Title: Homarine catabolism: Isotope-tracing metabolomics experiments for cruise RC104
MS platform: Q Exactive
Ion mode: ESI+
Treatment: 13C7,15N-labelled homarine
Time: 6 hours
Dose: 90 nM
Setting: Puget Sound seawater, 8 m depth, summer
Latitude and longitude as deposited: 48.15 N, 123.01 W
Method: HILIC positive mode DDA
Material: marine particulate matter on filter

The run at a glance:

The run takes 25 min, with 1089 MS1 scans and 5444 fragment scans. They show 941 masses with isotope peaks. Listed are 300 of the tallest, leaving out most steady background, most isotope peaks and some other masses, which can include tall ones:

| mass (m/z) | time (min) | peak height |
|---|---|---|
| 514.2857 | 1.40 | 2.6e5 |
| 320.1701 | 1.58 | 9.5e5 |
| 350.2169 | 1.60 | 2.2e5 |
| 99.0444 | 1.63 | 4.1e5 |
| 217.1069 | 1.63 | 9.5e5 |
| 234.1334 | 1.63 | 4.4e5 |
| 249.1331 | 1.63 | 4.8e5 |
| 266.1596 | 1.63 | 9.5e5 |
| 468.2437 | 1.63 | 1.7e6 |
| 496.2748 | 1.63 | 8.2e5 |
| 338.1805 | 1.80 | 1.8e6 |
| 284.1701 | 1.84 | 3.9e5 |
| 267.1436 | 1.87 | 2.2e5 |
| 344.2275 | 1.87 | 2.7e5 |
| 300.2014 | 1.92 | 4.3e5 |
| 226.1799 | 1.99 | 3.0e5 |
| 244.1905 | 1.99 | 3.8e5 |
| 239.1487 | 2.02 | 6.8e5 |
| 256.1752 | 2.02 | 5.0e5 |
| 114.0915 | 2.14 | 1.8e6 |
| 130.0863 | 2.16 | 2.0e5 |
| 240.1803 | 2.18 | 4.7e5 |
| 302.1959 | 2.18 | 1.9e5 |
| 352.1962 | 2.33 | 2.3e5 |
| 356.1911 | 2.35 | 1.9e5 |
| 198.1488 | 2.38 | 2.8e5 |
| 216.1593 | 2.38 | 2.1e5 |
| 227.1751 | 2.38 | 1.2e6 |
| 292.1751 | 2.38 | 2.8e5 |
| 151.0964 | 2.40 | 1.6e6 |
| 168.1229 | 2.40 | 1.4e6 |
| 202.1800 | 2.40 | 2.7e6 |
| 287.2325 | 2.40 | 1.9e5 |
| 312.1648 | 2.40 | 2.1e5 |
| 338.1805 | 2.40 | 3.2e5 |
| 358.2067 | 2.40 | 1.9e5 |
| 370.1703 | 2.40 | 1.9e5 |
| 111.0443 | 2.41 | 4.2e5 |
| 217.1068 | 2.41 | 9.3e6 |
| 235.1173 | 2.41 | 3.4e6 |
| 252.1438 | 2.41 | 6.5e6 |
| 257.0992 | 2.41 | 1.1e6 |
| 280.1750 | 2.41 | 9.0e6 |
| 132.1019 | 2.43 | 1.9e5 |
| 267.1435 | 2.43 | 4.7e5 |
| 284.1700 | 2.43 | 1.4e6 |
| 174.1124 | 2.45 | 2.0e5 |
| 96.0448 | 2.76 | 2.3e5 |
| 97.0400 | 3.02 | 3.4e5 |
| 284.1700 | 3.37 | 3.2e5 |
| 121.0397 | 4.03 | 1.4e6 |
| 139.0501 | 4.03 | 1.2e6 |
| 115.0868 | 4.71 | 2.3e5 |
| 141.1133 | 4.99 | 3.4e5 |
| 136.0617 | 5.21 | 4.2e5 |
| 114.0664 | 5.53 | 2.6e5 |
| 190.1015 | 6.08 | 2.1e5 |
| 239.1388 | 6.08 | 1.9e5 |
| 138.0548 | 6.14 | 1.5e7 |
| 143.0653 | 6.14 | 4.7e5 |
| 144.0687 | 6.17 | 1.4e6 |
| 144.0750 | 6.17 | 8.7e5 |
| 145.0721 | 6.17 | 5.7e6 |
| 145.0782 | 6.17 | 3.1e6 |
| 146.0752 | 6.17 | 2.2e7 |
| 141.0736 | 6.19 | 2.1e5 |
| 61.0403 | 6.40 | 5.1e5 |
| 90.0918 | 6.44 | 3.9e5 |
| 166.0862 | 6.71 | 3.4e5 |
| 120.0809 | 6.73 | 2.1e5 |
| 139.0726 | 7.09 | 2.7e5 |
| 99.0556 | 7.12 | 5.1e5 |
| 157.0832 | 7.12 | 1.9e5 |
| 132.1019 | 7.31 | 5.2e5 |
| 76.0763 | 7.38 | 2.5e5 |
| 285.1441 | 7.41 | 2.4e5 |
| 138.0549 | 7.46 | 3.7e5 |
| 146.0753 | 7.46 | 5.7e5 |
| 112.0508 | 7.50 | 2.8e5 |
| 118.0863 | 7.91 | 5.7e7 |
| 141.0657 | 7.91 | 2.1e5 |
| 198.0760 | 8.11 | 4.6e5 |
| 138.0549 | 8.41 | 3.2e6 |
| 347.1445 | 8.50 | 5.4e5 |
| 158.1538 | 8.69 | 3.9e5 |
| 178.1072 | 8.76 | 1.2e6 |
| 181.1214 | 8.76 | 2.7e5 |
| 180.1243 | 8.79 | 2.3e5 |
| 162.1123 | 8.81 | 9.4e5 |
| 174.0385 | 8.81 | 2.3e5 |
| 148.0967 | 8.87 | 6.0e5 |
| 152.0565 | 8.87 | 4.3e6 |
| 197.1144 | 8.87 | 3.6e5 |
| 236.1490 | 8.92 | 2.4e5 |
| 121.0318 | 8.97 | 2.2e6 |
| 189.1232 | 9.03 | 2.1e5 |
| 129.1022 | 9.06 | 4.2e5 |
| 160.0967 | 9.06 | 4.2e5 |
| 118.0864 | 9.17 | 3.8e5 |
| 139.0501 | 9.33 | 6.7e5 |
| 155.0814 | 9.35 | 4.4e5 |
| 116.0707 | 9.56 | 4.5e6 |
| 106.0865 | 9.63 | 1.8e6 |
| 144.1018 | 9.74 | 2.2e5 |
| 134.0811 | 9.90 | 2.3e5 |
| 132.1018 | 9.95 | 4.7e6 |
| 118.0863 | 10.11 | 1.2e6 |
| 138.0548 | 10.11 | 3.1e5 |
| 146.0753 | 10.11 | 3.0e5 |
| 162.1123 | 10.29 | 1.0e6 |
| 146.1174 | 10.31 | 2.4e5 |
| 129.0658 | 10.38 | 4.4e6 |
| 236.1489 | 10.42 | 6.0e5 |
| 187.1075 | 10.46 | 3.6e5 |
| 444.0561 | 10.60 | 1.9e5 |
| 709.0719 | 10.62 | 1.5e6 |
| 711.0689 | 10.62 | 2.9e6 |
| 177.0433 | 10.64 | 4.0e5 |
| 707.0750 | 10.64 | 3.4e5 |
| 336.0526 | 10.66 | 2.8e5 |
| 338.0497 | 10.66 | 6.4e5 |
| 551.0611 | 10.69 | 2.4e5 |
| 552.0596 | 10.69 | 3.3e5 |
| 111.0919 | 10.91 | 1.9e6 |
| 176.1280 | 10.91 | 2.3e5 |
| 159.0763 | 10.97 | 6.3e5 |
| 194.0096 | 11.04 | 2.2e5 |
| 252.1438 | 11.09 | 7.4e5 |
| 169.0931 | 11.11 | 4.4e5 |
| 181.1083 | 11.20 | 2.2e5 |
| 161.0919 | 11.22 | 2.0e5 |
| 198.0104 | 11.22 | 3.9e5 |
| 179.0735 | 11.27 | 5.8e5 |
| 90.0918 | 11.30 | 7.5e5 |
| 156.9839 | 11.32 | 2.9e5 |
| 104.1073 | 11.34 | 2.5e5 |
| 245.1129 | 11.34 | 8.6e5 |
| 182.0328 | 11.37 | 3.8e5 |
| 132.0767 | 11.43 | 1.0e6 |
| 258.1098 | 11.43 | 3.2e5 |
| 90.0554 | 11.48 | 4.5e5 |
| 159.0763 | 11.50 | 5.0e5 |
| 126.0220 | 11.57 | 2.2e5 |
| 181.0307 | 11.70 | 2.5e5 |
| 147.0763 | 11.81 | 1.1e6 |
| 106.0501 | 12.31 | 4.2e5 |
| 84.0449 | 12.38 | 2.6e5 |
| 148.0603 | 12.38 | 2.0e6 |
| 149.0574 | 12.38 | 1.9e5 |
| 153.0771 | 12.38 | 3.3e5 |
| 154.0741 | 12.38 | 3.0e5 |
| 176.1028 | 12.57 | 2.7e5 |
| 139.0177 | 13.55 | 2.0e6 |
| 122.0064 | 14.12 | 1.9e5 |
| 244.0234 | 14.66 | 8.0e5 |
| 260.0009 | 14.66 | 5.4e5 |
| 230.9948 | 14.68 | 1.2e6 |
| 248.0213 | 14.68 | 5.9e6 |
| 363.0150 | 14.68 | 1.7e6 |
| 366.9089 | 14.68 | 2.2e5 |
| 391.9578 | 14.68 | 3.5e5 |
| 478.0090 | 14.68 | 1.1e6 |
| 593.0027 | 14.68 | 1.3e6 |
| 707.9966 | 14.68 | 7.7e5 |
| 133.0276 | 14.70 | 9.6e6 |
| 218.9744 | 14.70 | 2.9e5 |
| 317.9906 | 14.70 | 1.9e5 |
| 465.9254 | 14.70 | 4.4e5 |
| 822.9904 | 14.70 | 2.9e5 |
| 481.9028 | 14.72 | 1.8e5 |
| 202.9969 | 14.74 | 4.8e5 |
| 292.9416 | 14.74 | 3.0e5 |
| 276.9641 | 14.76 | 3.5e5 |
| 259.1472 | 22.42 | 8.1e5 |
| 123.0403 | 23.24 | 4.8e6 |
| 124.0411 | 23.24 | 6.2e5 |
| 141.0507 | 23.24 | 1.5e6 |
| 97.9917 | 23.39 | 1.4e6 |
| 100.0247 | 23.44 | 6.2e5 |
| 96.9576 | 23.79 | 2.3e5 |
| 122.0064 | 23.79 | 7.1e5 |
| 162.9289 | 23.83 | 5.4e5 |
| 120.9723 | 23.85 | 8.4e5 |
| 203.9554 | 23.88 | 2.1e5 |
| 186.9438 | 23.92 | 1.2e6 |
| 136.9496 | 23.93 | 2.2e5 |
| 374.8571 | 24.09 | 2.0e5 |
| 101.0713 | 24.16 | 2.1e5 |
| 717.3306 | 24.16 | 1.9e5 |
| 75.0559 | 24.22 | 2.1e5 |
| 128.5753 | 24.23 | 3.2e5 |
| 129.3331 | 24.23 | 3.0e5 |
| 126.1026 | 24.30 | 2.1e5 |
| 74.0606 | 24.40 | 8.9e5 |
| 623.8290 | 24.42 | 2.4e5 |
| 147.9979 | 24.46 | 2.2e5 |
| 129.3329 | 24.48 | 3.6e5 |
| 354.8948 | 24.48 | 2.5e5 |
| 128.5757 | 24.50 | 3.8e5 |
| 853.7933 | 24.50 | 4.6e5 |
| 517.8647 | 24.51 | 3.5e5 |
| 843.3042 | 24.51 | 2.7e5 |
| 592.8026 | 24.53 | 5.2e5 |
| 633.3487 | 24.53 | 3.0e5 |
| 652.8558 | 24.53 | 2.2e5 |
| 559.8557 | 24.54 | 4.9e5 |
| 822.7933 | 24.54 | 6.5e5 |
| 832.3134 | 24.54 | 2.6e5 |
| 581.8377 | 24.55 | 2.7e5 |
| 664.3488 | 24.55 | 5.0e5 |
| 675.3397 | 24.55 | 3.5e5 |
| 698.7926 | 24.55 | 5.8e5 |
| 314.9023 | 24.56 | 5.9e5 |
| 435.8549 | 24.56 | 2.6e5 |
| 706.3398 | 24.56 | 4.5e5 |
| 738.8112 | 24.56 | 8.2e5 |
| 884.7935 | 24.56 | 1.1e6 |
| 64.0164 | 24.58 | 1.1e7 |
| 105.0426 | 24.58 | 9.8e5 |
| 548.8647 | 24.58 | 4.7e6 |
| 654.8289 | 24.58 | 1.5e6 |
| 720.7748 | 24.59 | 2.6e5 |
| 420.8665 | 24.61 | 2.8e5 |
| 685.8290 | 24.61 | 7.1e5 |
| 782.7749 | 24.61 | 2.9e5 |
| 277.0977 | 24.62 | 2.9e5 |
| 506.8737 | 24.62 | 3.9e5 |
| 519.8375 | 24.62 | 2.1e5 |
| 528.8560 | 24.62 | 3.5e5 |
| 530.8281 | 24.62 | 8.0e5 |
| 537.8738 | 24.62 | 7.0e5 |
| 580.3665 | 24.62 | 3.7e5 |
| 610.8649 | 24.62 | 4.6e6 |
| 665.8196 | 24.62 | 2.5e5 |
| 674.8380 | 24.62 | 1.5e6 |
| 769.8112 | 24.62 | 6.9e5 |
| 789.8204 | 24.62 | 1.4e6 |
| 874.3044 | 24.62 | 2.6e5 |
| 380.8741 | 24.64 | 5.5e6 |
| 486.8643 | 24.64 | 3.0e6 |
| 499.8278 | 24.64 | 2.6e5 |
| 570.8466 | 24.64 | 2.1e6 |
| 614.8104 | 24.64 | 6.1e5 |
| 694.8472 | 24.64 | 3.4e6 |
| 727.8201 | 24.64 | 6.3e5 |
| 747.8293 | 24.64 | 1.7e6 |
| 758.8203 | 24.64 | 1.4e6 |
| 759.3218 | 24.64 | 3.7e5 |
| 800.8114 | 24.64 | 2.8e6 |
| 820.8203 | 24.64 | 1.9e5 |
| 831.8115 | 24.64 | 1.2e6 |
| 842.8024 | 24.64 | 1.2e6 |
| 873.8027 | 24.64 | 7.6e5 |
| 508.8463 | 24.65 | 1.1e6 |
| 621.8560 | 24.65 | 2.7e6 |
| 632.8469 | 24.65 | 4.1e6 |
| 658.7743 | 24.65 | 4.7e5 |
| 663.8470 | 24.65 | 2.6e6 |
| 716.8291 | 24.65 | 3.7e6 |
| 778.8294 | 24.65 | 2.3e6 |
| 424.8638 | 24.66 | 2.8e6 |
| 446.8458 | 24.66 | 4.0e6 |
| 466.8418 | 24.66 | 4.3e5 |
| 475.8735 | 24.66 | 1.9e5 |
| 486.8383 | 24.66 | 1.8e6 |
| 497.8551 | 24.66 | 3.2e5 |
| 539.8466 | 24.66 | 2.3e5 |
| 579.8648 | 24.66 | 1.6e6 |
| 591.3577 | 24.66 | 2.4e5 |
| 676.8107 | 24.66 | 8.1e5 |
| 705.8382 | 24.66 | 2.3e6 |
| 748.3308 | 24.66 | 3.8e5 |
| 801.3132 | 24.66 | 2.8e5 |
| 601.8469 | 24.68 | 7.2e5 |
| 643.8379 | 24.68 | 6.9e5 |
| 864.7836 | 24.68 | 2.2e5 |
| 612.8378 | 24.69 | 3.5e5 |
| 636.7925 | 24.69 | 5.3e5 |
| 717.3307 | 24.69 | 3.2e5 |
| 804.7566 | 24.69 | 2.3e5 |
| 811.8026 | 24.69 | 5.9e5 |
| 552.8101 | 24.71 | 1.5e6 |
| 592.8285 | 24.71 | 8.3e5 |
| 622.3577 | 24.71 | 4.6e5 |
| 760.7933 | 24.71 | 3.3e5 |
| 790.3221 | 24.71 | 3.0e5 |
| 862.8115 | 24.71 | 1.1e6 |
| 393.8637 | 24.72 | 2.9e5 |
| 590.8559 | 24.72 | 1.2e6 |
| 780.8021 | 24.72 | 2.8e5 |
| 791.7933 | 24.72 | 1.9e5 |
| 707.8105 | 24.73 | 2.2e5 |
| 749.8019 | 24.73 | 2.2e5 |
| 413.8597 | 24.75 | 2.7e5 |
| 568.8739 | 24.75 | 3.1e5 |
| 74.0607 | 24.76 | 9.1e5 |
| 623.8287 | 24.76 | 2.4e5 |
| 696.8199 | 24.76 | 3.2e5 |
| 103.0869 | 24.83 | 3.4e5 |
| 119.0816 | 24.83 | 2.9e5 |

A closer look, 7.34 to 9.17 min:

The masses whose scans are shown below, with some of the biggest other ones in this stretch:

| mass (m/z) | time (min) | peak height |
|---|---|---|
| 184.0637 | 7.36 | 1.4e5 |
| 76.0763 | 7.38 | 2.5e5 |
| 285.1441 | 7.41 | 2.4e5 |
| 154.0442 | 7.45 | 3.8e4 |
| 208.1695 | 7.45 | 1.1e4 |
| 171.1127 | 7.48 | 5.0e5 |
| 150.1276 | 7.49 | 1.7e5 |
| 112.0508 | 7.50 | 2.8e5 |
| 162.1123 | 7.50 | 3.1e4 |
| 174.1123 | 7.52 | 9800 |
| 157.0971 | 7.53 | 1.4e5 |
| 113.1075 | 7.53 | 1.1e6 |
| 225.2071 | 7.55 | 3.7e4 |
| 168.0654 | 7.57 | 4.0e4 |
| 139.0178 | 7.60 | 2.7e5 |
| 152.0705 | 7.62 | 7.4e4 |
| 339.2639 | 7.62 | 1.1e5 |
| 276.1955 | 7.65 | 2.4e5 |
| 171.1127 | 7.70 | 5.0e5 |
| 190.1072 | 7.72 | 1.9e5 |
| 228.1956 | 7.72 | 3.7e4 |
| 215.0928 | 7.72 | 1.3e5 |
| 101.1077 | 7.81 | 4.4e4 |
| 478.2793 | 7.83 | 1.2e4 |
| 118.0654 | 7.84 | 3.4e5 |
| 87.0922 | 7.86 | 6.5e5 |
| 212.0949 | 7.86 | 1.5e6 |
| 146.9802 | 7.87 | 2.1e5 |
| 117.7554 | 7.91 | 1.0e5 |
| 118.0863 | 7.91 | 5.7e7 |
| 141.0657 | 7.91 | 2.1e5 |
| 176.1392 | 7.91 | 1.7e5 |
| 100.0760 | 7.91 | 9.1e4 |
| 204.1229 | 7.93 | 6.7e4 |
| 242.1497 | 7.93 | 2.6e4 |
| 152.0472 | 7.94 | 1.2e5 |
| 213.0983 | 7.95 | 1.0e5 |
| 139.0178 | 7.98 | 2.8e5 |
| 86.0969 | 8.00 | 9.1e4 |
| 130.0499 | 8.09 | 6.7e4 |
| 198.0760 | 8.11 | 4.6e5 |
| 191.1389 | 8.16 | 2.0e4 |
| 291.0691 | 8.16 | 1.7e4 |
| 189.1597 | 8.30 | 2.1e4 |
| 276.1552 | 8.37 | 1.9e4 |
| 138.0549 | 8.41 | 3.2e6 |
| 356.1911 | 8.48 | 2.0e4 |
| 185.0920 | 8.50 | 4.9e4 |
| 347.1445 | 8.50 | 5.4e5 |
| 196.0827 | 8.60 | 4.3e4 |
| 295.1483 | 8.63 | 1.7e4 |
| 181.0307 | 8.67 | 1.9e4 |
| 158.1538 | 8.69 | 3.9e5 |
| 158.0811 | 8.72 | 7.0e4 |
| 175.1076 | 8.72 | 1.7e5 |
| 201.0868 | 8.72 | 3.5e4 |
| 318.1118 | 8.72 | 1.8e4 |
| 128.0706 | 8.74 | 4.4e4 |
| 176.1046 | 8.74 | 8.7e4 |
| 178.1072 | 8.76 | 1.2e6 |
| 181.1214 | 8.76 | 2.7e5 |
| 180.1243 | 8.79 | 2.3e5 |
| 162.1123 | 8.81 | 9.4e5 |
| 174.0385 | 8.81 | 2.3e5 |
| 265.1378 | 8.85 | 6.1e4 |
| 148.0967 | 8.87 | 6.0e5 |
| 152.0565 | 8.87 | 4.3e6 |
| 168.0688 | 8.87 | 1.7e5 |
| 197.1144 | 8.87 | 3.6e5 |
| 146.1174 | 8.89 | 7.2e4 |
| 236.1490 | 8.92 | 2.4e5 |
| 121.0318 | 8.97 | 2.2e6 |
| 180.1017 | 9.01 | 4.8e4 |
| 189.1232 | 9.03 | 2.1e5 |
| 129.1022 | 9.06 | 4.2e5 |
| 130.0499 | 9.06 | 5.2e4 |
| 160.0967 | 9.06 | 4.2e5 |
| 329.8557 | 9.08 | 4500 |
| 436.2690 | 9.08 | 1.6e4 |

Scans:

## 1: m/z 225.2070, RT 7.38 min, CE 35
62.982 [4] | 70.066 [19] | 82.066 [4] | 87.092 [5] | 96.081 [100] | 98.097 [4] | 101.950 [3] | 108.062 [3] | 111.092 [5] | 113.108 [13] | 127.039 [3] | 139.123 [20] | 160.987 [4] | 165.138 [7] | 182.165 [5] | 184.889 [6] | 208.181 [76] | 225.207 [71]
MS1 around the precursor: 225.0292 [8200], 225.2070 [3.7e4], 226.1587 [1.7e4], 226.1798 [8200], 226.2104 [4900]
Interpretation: Likely formula C12H24N4 ([M+H]+, ion C12H25N4+).
Peaks: m/z 70.066 C4H8N+ loss of C8H17N3; m/z 87.092 C4H11N2+ loss of C8H14N2; m/z 96.081 C6H10N+ loss of C6H15N3; m/z 111.092 C6H11N2+ loss of C6H14N2; m/z 113.108 C6H13N2+ loss of C6H12N2; m/z 139.123 C8H15N2+ loss of C4H10N2; m/z 165.138 C10H17N2+ loss of C2H8N2; m/z 182.165 C10H20N3+ loss of C2H5N; m/z 208.181 C12H22N3+ loss of NH3; m/z 225.207 C12H25N4+ precursor
Possible structures for C12H24N4 [M+H]+ (probability): 0.14 CC1CC2NC(C)NC3NC(C)CC(N1)C23; 0.10 5,12-dimethyl-1,4,8,11-tetrazacyclotetradeca-4,11-diene, CC1=NCCNCCC(C)=NCCNCC1; 0.04 CC1CC2NC(C)CC3NC(C)CC(N1)N32; 0.72 other

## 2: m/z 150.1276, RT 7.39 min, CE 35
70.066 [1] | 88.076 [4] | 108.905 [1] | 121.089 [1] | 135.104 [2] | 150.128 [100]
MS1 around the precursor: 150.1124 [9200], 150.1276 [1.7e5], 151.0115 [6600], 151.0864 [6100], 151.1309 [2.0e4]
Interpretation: Ion formula C10H16N+; adduct and structure open.

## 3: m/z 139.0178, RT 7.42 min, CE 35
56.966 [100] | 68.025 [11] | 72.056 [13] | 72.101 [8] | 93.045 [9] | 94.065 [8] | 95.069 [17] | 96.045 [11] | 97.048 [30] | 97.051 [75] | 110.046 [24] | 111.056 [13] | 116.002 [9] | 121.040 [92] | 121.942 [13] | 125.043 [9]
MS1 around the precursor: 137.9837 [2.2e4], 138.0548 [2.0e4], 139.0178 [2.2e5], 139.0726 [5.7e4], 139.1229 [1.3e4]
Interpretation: Likely calcium adduct ion: CaC4H7N2O+. This scan alone may not settle the call.

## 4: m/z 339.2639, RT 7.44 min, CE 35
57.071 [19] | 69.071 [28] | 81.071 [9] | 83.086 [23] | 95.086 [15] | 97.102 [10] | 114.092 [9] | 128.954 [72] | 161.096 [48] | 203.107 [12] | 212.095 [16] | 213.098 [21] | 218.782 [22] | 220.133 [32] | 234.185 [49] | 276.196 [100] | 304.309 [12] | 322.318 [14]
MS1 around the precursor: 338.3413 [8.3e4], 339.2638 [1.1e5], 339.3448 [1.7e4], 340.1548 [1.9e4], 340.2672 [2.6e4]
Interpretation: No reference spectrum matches. Formula: undetermined. Fragments with one fitting formula: 114.092 C6H12NO+, 97.102 C7H13+, 95.086 C7H11+, 83.086 C6H11+, 81.071 C6H9+.

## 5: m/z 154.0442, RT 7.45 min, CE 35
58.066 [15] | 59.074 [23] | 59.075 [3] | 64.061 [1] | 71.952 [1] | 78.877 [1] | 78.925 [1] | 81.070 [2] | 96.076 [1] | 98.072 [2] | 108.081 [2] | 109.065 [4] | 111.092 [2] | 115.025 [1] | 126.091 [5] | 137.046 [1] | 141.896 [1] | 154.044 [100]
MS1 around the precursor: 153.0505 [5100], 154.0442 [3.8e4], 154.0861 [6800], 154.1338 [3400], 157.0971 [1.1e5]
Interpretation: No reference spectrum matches. Formula: undetermined. Fragments with one fitting formula: 109.065 C7H9O+, 81.070 C6H9+.

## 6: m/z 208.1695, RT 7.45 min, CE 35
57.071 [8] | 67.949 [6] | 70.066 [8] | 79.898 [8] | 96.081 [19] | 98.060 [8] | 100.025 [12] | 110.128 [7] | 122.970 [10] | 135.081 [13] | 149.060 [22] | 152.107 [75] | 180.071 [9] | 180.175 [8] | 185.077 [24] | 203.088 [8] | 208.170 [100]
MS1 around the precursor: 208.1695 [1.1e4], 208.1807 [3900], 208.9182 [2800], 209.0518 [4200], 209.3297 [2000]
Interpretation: Ion formula C13H22NO+; adduct and structure open.
Peaks: m/z 57.071 C4H9+ loss of C9H13NO; m/z 70.066 C4H8N+ loss of C9H14O; m/z 96.081 C6H10N+ loss of C7H12O; m/z 98.060 C5H8NO+ loss of C8H14; m/z 135.081 C9H11O+ loss of C4H11N; m/z 152.107 C9H14NO+ loss of C4H8; m/z 180.175 C12H22N+ loss of CO; m/z 208.170 C13H22NO+ precursor
Possible structures for C13H21NO [M+H]+ (probability): 0.16 4-[2-(tert-butylamino)ethyl]-2-methylphenol, Cc1cc(CCNC(C)(C)C)ccc1O; 0.03 4-[3-(tert-butylamino)propyl]phenol, CC(C)(C)NCCCc1ccc(O)cc1; 0.81 other

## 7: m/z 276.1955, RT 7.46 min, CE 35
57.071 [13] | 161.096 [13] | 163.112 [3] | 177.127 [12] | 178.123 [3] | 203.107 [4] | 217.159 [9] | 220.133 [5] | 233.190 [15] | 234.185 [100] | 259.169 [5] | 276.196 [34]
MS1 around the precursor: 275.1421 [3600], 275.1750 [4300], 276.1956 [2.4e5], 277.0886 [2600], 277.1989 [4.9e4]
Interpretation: Ion formula C17H26NO2+; adduct and structure open.
Peaks: m/z 57.071 C4H9+; m/z 161.096 C11H13O+ loss of C6H13NO; m/z 177.127 C12H17O+ loss of C5H9NO; m/z 217.159 C15H21O+ loss of C2H5NO; m/z 220.133 C13H18NO2+ loss of C4H8; m/z 233.190 C16H25O+ loss of HNCO; m/z 234.185 C15H24NO+ loss of C2H2O; m/z 259.169 C17H23O2+ loss of NH3; m/z 276.196 C17H26NO2+ precursor
Possible structures for C17H25NO2 [M+H]+ (probability): 0.10 CC(C)(C)c1cc(C2CC(=O)N2)cc(C(C)(C)C)c1O (in silico); 0.03 3-(3,5-ditert-butyl-2-hydroxyphenyl)prop-2-enamide, CC(C)(C)c1cc(C=CC(N)=O)c(O)c(C(C)(C)C)c1; 0.87 other

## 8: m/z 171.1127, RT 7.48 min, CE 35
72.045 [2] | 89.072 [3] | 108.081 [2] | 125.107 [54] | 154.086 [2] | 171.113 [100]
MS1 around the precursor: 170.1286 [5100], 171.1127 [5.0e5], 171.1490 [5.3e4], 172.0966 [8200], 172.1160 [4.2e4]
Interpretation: Likely formula C8H14N2O2 ([M+H]+, ion C8H15N2O2+).
Peaks: m/z 89.072 C3H9N2O+ loss of C5H6O; m/z 125.107 C7H13N2+ loss of CH2O2; m/z 171.113 C8H15N2O2+ precursor
Possible structures for C8H14N2O2 [M+H]+ (probability): 0.05 CC1=NCCCCC(C(=O)O)N1; 0.05 2-amino-4-(3,4-dihydro-2H-pyrrol-5-yl)butanoic acid, NC(CCC1=NCCC1)C(=O)O; 0.90 other

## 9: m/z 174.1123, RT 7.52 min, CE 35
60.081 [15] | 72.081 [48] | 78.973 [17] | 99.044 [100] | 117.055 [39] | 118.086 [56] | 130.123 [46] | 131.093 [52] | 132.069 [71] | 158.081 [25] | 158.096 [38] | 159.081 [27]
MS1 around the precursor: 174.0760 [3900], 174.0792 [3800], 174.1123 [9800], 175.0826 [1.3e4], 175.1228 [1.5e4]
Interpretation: Ion formula C8H16NO3+; adduct and structure open.
Peaks: m/z 60.081 C3H10N+ loss of C5H6O3; m/z 72.081 C4H10N+ loss of C4H6O3; m/z 99.044 C5H7O2+ loss of C3H9NO; m/z 117.055 C5H9O3+ loss of C3H7N; m/z 118.086 C5H12NO2+ loss of C3H4O; m/z 130.123 C7H16NO+ loss of CO2; m/z 158.081 C7H12NO3+ loss of CH4

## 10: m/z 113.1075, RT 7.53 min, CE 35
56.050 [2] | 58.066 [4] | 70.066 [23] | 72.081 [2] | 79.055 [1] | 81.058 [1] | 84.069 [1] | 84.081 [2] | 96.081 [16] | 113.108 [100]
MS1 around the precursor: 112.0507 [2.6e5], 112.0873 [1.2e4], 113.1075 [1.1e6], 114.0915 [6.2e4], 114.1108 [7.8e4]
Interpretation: Likely formula C6H12N2 ([M+H]+, ion C6H13N2+).
Peaks: m/z 56.050 C3H6N+ loss of C3H7N; m/z 58.066 C3H8N+ loss of C3H5N; m/z 70.066 C4H8N+ loss of C2H5N; m/z 72.081 C4H10N+ loss of C2H3N; m/z 84.081 C5H10N+ loss of CH3N; m/z 96.081 C6H10N+ loss of NH3; m/z 113.108 C6H13N2+ precursor

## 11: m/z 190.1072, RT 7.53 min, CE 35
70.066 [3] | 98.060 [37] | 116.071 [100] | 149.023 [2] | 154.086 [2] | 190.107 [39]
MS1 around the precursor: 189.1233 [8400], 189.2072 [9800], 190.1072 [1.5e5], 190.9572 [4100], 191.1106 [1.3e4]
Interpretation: Ion formula C8H16NO4+; adduct and structure open. Class: Carboxylic acids and derivatives.
Peaks: m/z 98.060 C5H8NO+ loss of C3H8O3; m/z 116.071 C5H10NO2+ loss of C3H6O2; m/z 190.107 C8H16NO4+ precursor

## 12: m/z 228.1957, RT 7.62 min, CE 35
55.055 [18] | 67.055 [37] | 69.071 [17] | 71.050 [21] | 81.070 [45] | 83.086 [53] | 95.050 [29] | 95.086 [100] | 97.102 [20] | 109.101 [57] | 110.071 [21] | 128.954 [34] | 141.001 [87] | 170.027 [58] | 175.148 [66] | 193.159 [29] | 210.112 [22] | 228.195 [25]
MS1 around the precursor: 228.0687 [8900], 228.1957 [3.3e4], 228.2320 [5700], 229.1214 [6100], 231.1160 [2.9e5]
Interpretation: Ion formula C13H26NO2+; adduct and structure open.
Peaks: m/z 55.055 C4H7+ loss of C9H19NO2; m/z 67.055 C5H7+ loss of C8H19NO2; m/z 69.071 C5H9+ loss of C8H17NO2; m/z 71.050 C4H7O+ loss of C9H19NO; m/z 81.070 C6H9+ loss of C7H17NO2; m/z 83.086 C6H11+ loss of C7H15NO2; m/z 95.050 C6H7O+; m/z 95.086 C7H11+ loss of C6H15NO2; m/z 97.102 C7H13+ loss of C6H13NO2; m/z 109.101 C8H13+ loss of C5H13NO2; m/z 175.148 C13H19+ loss of 2 H2O + NH3; m/z 193.159 C13H21O+ loss of H2O + NH3; m/z 228.195 C13H26NO2+ precursor

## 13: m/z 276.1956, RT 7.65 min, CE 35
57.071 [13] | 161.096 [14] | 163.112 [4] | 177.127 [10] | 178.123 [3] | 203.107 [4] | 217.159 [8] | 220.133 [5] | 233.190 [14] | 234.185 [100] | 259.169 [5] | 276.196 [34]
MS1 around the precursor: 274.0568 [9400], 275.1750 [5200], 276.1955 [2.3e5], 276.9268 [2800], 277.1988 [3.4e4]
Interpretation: Ion formula C17H26NO2+; adduct and structure open.
Peaks: m/z 57.071 C4H9+; m/z 161.096 C11H13O+ loss of C6H13NO; m/z 177.127 C12H17O+ loss of C5H9NO; m/z 203.107 C13H15O2+ loss of C4H11N; m/z 217.159 C15H21O+ loss of C2H5NO; m/z 220.133 C13H18NO2+ loss of C4H8; m/z 233.190 C16H25O+ loss of HNCO; m/z 234.185 C15H24NO+ loss of C2H2O; m/z 259.169 C17H23O2+ loss of NH3; m/z 276.196 C17H26NO2+ precursor
Possible structures for C17H25NO2 [M+H]+ (probability): 0.10 CC(C)(C)c1cc(C2CC(=O)N2)cc(C(C)(C)C)c1O (in silico); 0.03 3-(3,5-ditert-butyl-2-hydroxyphenyl)prop-2-enamide, CC(C)(C)c1cc(C=CC(N)=O)c(O)c(C(C)(C)C)c1; 0.87 other

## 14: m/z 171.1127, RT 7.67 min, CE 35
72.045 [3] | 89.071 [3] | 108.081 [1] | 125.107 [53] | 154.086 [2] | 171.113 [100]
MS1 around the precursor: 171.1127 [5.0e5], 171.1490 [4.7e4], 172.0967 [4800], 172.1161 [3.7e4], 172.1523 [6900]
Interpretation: Likely formula C8H14N2O2 ([M+H]+, ion C8H15N2O2+). Class: Carboxylic acids and derivatives.
Peaks: m/z 72.045 C3H6NO+ loss of C5H9NO; m/z 89.071 C3H9N2O+ loss of C5H6O; m/z 125.107 C7H13N2+ loss of CH2O2; m/z 154.086 C8H12NO2+ loss of NH3; m/z 171.113 C8H15N2O2+ precursor

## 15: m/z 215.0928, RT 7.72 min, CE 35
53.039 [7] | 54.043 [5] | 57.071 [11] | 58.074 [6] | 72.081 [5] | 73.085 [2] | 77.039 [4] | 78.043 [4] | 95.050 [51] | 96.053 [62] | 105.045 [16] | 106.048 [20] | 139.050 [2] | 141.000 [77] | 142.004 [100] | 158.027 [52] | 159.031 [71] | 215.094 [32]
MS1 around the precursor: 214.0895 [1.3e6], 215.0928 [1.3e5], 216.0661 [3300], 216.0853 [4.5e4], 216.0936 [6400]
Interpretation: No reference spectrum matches. Formula: undetermined. Neutral losses: C4H8 to 159.031. Fragments with one fitting formula: 105.045 C6H5N2+, 95.050 C6H7O+.

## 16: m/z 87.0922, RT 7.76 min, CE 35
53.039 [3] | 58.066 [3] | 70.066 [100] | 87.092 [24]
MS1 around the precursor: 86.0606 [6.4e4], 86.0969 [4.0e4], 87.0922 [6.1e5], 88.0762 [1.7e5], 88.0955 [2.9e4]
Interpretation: Likely formula C4H10N2 ([M+H]+, ion C4H11N2+).
Peaks: m/z 70.066 C4H8N+ loss of NH3; m/z 87.092 C4H11N2+ precursor
Possible structures for C4H10N2 [M+H]+ (probability): 0.11 2-methylprop-1-ene-1,1-diamine, CC(C)=C(N)N; 0.04 1-imino-2-methylpropan-2-amine, CC(C)(N)C=N; 0.04 but-3-ene-1,1-diamine, C=CCC(N)N; 0.04 2-(methylideneamino)propan-2-amine, C=NC(C)(C)N; 0.03 pyrrolidin-3-amine, NC1CCNC1; 0.74 other

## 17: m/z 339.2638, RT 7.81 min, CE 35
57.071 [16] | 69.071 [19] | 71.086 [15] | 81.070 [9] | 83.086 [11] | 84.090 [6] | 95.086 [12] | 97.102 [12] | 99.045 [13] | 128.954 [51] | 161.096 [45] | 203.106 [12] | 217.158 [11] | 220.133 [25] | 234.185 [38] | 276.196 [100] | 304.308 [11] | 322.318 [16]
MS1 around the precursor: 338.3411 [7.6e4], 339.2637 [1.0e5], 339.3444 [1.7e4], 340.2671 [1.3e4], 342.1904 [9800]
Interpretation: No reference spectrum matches. Formula: undetermined. Fragments with one fitting formula: 161.096 C11H13O+, 99.045 C5H7O2+, 97.102 C7H13+, 95.086 C7H11+, 83.086 C6H11+, 81.070 C6H9+.

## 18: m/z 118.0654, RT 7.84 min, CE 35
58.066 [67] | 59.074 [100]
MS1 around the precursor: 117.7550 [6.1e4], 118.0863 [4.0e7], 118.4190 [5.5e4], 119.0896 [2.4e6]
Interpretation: Ion formula C8H8N+; adduct and structure open. The spectrum may be mixed.

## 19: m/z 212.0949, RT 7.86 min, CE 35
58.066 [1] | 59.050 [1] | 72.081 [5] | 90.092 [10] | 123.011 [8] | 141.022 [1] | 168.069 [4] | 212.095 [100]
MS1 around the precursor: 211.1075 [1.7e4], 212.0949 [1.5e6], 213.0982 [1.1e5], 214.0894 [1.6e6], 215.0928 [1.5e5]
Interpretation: Ion formula C7H18NO4S+; adduct and structure open. Class: Organic sulfonic acids and derivatives.
Peaks: m/z 58.066 C3H8N+ loss of C4H10O4S; m/z 59.050 C3H7O+ loss of C4H11NO3S; m/z 72.081 C4H10N+ loss of C3H8O4S; m/z 90.092 C4H12NO+ loss of C3H6O3S; m/z 123.011 C3H7O3S+ loss of C4H11NO; m/z 141.022 C3H9O4S+ loss of C4H9N; m/z 168.069 C5H14NO3S+ loss of C2H4O; m/z 212.095 C7H18NO4S+ precursor

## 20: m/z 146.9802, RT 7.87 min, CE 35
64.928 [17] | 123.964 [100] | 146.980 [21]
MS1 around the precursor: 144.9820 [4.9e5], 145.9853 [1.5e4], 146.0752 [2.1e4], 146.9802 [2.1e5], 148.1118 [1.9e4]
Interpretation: Likely magnesium adduct ion: MgC2H4N2O2Cl+.

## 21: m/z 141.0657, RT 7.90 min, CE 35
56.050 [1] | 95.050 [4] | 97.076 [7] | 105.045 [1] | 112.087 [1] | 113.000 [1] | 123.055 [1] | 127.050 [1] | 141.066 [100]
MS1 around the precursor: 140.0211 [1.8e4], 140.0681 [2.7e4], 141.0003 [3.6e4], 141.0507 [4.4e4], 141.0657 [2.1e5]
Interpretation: Ion formula C6H9N2O2+; adduct and structure open.
Peaks: m/z 56.050 C3H6N+ loss of C3H3NO2; m/z 97.076 C5H9N2+ loss of CO2; m/z 105.045 C6H5N2+ loss of 2 H2O; m/z 123.055 C6H7N2O+ loss of H2O; m/z 127.050 C5H7N2O2+ loss of CH2; m/z 141.066 C6H9N2O2+ precursor

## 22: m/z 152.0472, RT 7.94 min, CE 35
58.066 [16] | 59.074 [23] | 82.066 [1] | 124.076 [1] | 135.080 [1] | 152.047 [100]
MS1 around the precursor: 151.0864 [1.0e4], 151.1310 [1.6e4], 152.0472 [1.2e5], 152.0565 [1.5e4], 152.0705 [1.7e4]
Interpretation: Likely formula C6H11NO ([M+K]+, ion C6H11KNO+). Another ion of the same compound would help confirm this.
Peaks: m/z 58.066 C3H8N+ loss of C3H3KO; m/z 152.047 C6H11KNO+ precursor

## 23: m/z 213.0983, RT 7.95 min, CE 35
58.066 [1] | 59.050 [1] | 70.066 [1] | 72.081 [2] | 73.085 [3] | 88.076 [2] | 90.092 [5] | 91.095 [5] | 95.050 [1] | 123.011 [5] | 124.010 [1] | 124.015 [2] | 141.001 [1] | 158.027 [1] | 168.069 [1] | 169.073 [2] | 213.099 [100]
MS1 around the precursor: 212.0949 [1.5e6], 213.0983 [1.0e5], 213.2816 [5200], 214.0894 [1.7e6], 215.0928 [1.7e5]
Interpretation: Ion formula C7H18NO4S+; adduct and structure open. What was isolated is the M+1 isotope of that ion.

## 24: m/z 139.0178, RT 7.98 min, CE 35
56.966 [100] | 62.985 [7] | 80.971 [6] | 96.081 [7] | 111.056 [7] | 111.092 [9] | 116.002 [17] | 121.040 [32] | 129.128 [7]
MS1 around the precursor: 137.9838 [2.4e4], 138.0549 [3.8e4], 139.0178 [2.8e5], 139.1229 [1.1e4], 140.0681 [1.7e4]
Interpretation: Likely calcium adduct ion: CaC4H7N2O+.

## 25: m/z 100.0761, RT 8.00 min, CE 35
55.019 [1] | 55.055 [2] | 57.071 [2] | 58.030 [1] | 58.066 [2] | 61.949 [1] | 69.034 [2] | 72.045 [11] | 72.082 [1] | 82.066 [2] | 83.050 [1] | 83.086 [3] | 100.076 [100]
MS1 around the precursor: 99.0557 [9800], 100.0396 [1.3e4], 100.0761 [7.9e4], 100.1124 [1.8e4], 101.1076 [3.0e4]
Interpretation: Likely formula C5H9NO ([M+H]+, ion C5H10NO+).
Peaks: m/z 55.019 C3H3O+ loss of C2H7N; m/z 55.055 C4H7+ loss of CH3NO; m/z 57.071 C4H9+ loss of HNCO; m/z 58.030 C2H4NO+ loss of C3H6; m/z 58.066 C3H8N+ loss of C2H2O; m/z 69.034 C4H5O+ loss of CH5N; m/z 72.045 C3H6NO+ loss of C2H4; m/z 72.082 C4H10N+ loss of CO; m/z 82.066 C5H8N+ loss of H2O; m/z 83.050 C5H7O+ loss of NH3; m/z 100.076 C5H10NO+ precursor
Possible structures for C5H9NO [M+H]+ (probability): 0.17 Butyl isocyanate, CCCCN=C=O; 0.07 4-ethylazetidin-2-one, CCC1CC(=O)N1; 0.76 other

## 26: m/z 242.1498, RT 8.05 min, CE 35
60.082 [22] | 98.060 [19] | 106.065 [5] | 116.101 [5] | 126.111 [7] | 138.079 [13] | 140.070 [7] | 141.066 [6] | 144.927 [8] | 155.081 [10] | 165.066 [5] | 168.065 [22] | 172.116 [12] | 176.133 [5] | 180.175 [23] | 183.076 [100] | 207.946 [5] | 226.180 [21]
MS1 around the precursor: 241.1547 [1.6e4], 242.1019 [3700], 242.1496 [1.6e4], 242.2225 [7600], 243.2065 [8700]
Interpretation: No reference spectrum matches. Formula: undetermined. Neutral losses: C3H9N to 183.076. Fragments with one fitting formula: 168.065 C8H10NO3+, 155.081 C7H11N2O2+, 141.066 C6H9N2O2+, 140.070 C7H10NO2+, 106.065 C7H8N+, 98.060 C5H8NO+.

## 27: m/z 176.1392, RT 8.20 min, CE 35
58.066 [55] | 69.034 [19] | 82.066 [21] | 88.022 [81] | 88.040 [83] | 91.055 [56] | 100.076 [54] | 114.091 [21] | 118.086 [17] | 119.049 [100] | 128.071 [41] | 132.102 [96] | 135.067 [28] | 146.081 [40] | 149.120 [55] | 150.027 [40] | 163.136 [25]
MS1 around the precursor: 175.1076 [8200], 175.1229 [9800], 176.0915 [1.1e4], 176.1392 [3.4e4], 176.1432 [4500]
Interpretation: Ion formula C7H18N3O2+; adduct and structure open. This scan alone may not settle the call.

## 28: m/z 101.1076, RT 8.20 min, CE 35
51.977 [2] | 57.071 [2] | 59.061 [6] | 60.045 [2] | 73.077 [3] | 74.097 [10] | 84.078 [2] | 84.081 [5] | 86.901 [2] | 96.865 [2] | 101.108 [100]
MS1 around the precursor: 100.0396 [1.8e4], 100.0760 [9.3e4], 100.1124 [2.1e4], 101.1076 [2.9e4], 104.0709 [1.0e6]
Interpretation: Likely formula C5H12N2 ([M+H]+, ion C5H13N2+). Class: Organonitrogen compounds. This scan alone may not settle the call.
Peaks: m/z 57.071 C4H9+ loss of CH4N2; m/z 59.061 C2H7N2+ loss of C3H6; m/z 73.077 C3H9N2+ loss of C2H4; m/z 74.097 C4H12N+ loss of HCN; m/z 84.081 C5H10N+ loss of NH3; m/z 101.108 C5H13N2+ precursor

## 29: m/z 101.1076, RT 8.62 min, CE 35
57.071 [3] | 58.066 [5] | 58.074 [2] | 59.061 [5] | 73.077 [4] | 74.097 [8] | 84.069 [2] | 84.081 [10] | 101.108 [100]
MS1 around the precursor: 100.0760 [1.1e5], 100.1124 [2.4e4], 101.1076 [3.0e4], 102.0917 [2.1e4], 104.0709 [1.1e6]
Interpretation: Likely formula C5H12N2 ([M+H]+, ion C5H13N2+). Class: Organonitrogen compounds.
Peaks: m/z 57.071 C4H9+ loss of CH4N2; m/z 58.066 C3H8N+ loss of C2H5N; m/z 59.061 C2H7N2+ loss of C3H6; m/z 73.077 C3H9N2+ loss of C2H4; m/z 74.097 C4H12N+ loss of HCN; m/z 84.081 C5H10N+ loss of NH3; m/z 101.108 C5H13N2+ precursor

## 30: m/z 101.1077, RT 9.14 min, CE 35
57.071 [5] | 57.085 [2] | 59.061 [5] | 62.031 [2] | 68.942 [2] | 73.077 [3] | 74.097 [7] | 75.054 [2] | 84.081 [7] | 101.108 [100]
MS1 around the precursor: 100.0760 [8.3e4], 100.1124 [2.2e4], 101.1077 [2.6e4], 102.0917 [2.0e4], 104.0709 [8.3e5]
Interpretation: Likely formula C5H12N2 ([M+H]+, ion C5H13N2+). Class: Organonitrogen compounds.
Peaks: m/z 57.071 C4H9+ loss of CH4N2; m/z 59.061 C2H7N2+ loss of C3H6; m/z 73.077 C3H9N2+ loss of C2H4; m/z 74.097 C4H12N+ loss of HCN; m/z 84.081 C5H10N+ loss of NH3; m/z 101.108 C5H13N2+ precursor

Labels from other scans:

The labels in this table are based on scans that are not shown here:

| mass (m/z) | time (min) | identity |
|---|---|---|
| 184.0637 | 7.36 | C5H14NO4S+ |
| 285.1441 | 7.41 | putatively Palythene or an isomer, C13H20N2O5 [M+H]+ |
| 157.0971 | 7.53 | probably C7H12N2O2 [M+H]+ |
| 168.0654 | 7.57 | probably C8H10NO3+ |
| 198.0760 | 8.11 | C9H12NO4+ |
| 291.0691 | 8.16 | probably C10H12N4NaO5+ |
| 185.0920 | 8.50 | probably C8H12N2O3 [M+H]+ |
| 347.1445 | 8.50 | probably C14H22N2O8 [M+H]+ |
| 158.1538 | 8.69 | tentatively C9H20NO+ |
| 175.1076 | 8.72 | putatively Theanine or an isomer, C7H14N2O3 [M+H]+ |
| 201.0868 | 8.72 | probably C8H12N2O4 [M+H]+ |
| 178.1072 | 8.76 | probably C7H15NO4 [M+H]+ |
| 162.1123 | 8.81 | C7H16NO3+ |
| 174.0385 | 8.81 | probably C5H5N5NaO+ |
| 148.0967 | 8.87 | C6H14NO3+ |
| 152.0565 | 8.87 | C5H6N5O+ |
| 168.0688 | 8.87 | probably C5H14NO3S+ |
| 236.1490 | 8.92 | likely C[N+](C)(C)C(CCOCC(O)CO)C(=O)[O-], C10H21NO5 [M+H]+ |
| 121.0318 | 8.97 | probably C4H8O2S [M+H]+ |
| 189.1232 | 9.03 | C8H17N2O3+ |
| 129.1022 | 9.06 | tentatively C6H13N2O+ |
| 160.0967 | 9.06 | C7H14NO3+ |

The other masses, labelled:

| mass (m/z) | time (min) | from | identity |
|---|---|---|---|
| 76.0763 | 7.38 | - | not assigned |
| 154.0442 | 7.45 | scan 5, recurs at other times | not assigned (perhaps background, or a peak's tail) |
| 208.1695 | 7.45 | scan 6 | C13H22NO+ |
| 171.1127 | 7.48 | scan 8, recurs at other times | probably C8H14N2O2 [M+H]+ (perhaps background, or a peak's tail) |
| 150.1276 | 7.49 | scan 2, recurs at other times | probably C10H16N+ (perhaps background, or a peak's tail) |
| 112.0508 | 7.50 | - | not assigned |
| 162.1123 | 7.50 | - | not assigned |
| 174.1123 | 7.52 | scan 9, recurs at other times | C8H16NO3+ (perhaps background, or a peak's tail) |
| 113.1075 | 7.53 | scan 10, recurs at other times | probably C6H12N2 [M+H]+ (perhaps background, or a peak's tail) |
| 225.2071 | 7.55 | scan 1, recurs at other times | probably C12H24N4 [M+H]+ (perhaps background, or a peak's tail) |
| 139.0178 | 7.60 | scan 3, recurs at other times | probably a calcium adduct ion (perhaps background, or a peak's tail) |
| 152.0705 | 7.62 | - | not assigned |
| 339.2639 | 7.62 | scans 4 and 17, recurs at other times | not assigned (perhaps background, or a peak's tail) |
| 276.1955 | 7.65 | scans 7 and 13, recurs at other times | C17H26NO2+ (perhaps background, or a peak's tail) |
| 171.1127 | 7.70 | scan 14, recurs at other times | probably C8H14N2O2 [M+H]+ (perhaps background, or a peak's tail) |
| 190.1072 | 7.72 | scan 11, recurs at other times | C8H16NO4+ (perhaps background, or a peak's tail) |
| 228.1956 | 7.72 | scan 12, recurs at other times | C13H26NO2+ (perhaps background, or a peak's tail) |
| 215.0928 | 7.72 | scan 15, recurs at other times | not assigned (perhaps background, or a peak's tail) |
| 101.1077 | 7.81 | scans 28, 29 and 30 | probably C5H12N2 [M+H]+ |
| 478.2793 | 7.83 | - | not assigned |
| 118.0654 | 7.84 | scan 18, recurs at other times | probably C8H8N+ (the spectrum may be mixed) (perhaps background, or a peak's tail) |
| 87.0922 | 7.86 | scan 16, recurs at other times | probably C4H10N2 [M+H]+ (perhaps background, or a peak's tail) |
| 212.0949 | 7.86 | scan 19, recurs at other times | C7H18NO4S+ (perhaps background, or a peak's tail) |
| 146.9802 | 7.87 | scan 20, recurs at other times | probably a magnesium adduct ion (perhaps background, or a peak's tail) |
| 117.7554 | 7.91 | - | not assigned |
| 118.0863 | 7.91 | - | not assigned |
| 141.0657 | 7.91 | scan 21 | C6H9N2O2+ |
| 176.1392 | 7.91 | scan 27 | probably C7H18N3O2+ |
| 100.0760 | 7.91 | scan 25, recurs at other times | probably C5H9NO [M+H]+ (perhaps background, or a peak's tail) |
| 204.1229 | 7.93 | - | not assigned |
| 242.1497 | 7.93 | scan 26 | not assigned |
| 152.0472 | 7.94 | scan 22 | probably C6H11NO [M+K]+ |
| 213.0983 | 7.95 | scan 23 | perhaps an isotope peak of C7H18NO4S+ |
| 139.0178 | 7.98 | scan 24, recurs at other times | probably a calcium adduct ion (perhaps background, or a peak's tail) |
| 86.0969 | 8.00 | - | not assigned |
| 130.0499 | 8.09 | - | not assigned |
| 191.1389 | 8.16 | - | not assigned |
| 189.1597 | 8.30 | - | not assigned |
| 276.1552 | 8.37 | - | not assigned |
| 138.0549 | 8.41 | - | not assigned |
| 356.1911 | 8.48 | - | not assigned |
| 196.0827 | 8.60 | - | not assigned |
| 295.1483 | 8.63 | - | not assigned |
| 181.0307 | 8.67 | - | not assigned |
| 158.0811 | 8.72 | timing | probably [M+H-NH3]+ of the molecule that gives 175.1076 (putatively Theanine or an isomer) |
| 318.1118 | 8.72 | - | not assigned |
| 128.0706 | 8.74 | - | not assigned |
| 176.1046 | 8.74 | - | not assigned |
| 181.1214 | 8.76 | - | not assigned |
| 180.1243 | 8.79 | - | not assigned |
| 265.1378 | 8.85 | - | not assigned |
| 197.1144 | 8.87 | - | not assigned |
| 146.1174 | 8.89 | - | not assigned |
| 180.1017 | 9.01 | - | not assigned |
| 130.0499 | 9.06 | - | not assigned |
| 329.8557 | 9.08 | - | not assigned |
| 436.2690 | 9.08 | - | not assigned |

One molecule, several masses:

- At 8.72 min, 2 masses probably come from one molecule, putatively Theanine or an isomer (C7H14N2O3): 175.1076 [M+H]+ and 158.0811 [M+H-NH3]+.